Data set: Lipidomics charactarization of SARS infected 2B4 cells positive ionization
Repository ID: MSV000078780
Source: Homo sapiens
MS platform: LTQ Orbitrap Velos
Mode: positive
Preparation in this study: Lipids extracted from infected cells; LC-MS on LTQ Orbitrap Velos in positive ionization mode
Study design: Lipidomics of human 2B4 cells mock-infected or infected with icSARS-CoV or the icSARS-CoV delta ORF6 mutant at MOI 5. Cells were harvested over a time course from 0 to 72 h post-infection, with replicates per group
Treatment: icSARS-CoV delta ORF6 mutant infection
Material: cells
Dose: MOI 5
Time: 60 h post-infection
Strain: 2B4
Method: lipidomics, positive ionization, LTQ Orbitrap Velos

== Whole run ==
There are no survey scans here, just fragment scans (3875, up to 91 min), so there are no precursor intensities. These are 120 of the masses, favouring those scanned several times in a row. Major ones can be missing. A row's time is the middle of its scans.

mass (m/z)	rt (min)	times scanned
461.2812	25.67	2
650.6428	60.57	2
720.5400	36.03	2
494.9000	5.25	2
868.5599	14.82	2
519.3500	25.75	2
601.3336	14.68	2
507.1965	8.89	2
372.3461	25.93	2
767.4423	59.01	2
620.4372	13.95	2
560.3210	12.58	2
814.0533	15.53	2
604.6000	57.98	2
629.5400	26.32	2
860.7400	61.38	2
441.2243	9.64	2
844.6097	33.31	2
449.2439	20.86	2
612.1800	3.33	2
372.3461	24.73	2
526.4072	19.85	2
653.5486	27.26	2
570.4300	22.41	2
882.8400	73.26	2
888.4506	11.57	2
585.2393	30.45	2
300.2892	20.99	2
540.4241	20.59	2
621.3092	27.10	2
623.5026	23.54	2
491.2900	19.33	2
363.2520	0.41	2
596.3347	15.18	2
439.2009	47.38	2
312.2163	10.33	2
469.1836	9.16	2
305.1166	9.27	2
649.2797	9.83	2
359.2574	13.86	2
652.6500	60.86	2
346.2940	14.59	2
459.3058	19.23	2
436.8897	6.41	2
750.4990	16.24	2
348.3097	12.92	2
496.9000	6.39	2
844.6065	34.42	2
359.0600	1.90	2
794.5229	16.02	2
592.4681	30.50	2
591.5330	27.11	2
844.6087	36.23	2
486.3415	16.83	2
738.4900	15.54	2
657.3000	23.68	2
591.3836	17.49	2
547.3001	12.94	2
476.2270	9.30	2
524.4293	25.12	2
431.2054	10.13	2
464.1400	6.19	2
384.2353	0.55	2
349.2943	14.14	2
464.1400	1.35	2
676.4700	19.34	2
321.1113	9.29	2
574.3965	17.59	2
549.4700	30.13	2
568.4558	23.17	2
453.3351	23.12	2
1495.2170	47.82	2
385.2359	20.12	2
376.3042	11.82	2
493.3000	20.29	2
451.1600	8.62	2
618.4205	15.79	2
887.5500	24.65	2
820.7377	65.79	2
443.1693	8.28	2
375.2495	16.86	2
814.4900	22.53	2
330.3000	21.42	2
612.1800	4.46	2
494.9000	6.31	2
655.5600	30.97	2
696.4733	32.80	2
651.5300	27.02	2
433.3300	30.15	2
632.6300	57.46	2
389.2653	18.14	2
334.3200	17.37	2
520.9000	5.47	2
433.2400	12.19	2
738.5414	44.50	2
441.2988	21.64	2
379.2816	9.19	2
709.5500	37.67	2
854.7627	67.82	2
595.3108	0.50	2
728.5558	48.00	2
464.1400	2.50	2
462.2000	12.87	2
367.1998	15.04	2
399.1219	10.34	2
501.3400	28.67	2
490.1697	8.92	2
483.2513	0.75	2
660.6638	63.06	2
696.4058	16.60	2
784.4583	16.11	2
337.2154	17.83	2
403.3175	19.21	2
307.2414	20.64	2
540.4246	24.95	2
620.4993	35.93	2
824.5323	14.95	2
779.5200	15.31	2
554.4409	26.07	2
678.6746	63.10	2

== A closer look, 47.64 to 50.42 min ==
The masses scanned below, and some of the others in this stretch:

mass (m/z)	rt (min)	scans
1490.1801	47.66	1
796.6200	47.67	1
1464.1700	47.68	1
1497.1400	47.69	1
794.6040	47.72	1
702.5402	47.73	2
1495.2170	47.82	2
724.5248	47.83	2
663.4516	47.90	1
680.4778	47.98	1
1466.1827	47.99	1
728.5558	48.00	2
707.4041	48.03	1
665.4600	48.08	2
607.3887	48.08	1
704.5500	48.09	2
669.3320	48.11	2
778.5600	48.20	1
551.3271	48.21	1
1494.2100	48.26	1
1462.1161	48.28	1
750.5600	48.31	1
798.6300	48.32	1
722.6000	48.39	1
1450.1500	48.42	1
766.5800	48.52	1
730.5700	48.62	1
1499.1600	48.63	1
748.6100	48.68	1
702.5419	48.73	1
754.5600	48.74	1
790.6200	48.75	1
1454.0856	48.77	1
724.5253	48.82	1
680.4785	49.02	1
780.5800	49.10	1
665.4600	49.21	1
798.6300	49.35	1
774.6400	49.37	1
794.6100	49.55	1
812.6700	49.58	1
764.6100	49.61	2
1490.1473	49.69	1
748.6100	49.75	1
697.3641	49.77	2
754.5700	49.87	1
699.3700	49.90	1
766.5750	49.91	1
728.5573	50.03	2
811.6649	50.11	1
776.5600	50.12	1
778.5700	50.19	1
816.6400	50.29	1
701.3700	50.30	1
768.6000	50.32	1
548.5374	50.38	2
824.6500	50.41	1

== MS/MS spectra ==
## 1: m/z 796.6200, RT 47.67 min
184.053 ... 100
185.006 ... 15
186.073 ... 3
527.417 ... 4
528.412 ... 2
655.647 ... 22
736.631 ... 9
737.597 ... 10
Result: Tentative composition C46H87NO7P+.

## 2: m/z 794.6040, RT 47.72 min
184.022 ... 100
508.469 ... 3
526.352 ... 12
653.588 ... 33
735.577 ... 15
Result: Tentative composition C46H85NO7P+. A better scan would help confirm this. Much of the strong signal is not assigned to this ion.

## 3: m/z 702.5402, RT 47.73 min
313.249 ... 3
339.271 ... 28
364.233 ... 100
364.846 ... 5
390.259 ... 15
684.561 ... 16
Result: Tentative composition C39H77NO7P+. A better scan would help confirm this.

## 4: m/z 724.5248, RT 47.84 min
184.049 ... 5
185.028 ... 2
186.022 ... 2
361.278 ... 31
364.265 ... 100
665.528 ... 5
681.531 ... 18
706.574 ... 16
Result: Ion C39H76NNaO7P+, likely [M+Na]+ of C39H76NO7P; structure open. A better scan would help confirm this.
Fragment ions:
m/z 364.265 C25H34NO+

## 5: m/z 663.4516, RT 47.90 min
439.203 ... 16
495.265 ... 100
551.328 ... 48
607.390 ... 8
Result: Likely Tris(2,4-di-tert-butylphenyl)phosphate, CC(C)(C)c1ccc(OP(=O)(Oc2ccc(C(C)(C)C)cc2C(C)(C)C)Oc2ccc(C(C)(C)C)cc2C(C)(C)C)c(C(C)(C)C)c1 or a close isomer (C42H63O4P, [M+H]+). Likely class: Organic phosphoric acids and derivatives.
Fragment ions:
m/z 439.203 C26H32O4P+
m/z 495.265 C30H40O4P+
m/z 551.328 C34H48O4P+
m/z 607.390 C38H56O4P+ (C4H8 lost)
Chance of each structure for C42H63O4P [M+H]+:
Tris(2,4-di-tert-butylphenyl)phosphate, CC(C)(C)c1ccc(OP(=O)(Oc2ccc(C(C)(C)C)cc2C(C)(C)C)Oc2ccc(C(C)(C)C)cc2C(C)(C)C)c(C(C)(C)C)c1 (0.40)
tris(3,5-ditert-butylphenyl) phosphate, CC(C)(C)c1cc(OP(=O)(Oc2cc(C(C)(C)C)cc(C(C)(C)C)c2)Oc2cc(C(C)(C)C)cc(C(C)(C)C)c2)cc(C(C)(C)C)c1 (0.04)
not listed (0.56)

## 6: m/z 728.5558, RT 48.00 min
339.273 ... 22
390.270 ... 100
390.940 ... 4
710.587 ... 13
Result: Tentative composition C41H79NO7P+.

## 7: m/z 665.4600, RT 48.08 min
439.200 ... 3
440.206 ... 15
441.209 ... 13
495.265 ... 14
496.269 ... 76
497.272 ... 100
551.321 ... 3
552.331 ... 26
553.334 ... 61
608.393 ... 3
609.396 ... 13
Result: Tentative composition C42H64O4P+. What was isolated is the M+2 isotope of that ion.

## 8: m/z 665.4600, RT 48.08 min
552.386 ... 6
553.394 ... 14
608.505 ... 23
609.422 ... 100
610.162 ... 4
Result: Tentative composition C42H64O4P+. What was isolated is the M+2 isotope of that ion.

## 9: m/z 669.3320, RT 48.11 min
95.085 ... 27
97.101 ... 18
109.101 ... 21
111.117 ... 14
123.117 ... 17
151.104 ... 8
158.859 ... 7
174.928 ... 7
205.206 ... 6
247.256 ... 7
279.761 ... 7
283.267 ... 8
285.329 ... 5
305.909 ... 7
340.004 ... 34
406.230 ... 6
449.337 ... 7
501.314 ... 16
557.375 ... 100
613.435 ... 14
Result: Fragments with one fitting formula: 123.117 C9H15+, 111.117 C8H15+, 109.101 C8H13+, 97.101 C7H13+, 95.085 C7H11+. No confident formula. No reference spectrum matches.

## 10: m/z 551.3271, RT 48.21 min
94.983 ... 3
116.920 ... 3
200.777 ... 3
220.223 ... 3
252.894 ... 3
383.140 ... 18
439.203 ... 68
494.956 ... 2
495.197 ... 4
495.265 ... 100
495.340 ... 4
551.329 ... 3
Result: Tentatively bis(2,4-ditert-butylphenyl) phenyl phosphate, CC(C)(C)c1ccc(OP(=O)(Oc2ccccc2)Oc2ccc(C(C)(C)C)cc2C(C)(C)C)c(C(C)(C)C)c1 or a related isomer (C34H47O4P, [M+H]+).
Fragment ions:
m/z 383.140 C22H24O4P+
m/z 439.203 C26H32O4P+
m/z 495.265 C30H40O4P+ (C4H8 lost)
m/z 551.329 C34H48O4P+ precursor
Chance of each structure for C34H47O4P [M+H]+:
bis(2,4-ditert-butylphenyl) phenyl phosphate, CC(C)(C)c1ccc(OP(=O)(Oc2ccccc2)Oc2ccc(C(C)(C)C)cc2C(C)(C)C)c(C(C)(C)C)c1 (0.33)
not listed (0.67)

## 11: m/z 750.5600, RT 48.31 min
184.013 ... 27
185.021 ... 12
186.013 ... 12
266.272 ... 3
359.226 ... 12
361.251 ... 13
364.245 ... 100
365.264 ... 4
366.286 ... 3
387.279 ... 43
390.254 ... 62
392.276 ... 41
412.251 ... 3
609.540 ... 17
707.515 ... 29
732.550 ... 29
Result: Precursor loses H2O to 732.550, C2H8NO4P to 609.540. No confident formula. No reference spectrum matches.

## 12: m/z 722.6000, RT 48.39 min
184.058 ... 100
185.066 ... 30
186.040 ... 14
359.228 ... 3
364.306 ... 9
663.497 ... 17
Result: Candidate ion formulas, none certain: C40H85NO7P+ 0.09. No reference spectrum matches.

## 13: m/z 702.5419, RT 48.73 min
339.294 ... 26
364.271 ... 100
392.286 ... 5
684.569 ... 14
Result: Tentative composition C39H77NO7P+.

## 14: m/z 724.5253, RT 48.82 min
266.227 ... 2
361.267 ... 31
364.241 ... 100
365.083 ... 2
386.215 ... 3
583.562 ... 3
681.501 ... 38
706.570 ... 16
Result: Ion C41H75NO7P+, likely [M+H]+ of C41H74NO7P; structure open. Likely class: Glycerophospholipids. A better scan would help confirm this.

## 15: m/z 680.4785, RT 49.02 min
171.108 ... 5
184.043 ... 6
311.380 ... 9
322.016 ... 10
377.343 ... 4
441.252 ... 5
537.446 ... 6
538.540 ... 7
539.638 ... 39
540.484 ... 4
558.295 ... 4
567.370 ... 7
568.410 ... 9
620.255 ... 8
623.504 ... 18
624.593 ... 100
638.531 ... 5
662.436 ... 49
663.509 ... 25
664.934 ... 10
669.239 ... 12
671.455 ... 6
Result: Tentative composition C42H67NO4P+. Another ion of the same compound would help confirm this. Much of the strong signal is not assigned to this ion.

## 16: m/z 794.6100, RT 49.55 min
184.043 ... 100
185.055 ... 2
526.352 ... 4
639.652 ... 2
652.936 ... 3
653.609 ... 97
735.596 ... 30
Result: Tentative composition C46H85NO7P+.

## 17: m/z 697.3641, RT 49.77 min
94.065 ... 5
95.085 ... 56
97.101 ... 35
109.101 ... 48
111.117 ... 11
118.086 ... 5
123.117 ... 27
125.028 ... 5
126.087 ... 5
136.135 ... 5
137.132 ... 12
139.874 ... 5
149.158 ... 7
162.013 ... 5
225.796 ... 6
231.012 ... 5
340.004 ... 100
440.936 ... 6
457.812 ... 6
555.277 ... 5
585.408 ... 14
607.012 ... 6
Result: Fragments with one fitting formula: 137.132 C10H17+, 123.117 C9H15+, 111.117 C8H15+, 109.101 C8H13+, 97.101 C7H13+, 95.085 C7H11+. No confident formula. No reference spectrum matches.

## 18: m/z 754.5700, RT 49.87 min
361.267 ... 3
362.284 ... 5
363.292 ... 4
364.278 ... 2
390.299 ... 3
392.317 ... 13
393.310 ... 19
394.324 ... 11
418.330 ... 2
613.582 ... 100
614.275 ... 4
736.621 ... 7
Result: Candidate ion formulas, none certain: C43H81NO7P+ 0.32. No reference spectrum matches.

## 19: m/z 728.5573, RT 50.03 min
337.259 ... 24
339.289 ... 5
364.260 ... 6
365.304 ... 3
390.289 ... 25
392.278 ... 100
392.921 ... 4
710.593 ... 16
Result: Tentative composition C41H79NO7P+.
Fragment ions:
m/z 339.289 C21H39O3+
m/z 364.260 C18H39NO4P+
m/z 392.278 C23H38NO4+

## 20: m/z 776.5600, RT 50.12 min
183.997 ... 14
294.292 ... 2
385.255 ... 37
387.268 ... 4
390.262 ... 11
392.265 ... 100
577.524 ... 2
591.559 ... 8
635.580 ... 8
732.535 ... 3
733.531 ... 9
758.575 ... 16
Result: Ion formula C45H79NO7P+; adduct and structure open. A better scan would help confirm this.

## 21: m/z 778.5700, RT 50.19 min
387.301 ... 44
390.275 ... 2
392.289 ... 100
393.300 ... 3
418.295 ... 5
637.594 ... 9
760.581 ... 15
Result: Ion formula C45H81NO7P+; adduct and structure open. A better scan would help confirm this.

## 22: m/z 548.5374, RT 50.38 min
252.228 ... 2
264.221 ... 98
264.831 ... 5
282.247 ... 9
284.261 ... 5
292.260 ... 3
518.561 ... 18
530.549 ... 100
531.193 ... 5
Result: Ion formula C36H70NO2+; adduct and structure open. A better scan would help confirm this. Much of the strong signal is not assigned to this ion.

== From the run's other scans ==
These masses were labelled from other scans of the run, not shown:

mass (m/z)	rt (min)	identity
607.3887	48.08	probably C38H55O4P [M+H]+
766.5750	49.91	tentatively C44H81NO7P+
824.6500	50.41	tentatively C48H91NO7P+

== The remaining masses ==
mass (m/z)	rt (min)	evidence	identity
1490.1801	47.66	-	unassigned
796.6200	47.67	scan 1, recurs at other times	tentatively C46H87NO7P+ (perhaps background, or a peak's tail)
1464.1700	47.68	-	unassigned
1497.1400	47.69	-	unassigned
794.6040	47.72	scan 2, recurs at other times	tentatively C46H85NO7P+ (the spectrum may be mixed) (perhaps background, or a peak's tail)
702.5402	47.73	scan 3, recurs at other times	tentatively C39H77NO7P+ (perhaps background, or a peak's tail)
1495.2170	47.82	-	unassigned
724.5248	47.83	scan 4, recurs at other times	probably C39H76NO7P [M+Na]+ (perhaps background, or a peak's tail)
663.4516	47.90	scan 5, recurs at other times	likely Tris(2,4-di-tert-butylphenyl)phosphate or an isomer, C42H63O4P [M+H]+, usually a lab contaminant (perhaps background, or a peak's tail)
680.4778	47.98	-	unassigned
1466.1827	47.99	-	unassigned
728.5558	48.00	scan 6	tentatively C41H79NO7P+
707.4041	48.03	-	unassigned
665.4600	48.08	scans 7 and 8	perhaps an isotope peak of C42H64O4P+
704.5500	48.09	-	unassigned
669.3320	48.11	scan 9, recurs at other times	unassigned (perhaps background, or a peak's tail)
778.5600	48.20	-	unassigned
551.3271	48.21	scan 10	tentatively bis(2,4-ditert-butylphenyl) phenyl phosphate or an isomer, C34H47O4P [M+H]+, usually a lab contaminant
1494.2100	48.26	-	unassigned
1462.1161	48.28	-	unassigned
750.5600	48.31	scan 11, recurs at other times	unassigned (perhaps background, or a peak's tail)
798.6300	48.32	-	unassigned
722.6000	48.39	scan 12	unassigned
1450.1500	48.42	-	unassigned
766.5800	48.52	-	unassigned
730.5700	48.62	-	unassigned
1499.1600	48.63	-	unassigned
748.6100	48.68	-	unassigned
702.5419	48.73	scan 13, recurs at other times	tentatively C39H77NO7P+ (perhaps background, or a peak's tail)
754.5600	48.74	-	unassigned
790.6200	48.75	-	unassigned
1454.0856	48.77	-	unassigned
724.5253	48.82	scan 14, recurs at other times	probably C41H74NO7P [M+H]+ (perhaps background, or a peak's tail)
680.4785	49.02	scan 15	tentatively C42H67NO4P+ (the spectrum may be mixed)
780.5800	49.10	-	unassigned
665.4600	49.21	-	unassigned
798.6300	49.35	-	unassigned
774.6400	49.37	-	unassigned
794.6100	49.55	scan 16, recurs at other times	tentatively C46H85NO7P+ (perhaps background, or a peak's tail)
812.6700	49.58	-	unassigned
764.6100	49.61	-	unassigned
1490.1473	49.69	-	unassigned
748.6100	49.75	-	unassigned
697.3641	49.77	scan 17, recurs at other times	unassigned (perhaps background, or a peak's tail)
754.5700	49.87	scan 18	unassigned
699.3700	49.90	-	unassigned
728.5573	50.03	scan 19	tentatively C41H79NO7P+
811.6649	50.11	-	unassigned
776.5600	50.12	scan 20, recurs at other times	probably C45H79NO7P+ (perhaps background, or a peak's tail)
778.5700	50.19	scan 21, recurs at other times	probably C45H81NO7P+ (perhaps background, or a peak's tail)
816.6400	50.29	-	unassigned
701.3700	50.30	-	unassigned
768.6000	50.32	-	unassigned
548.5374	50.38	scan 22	probably C36H70NO2+ (the spectrum may be mixed)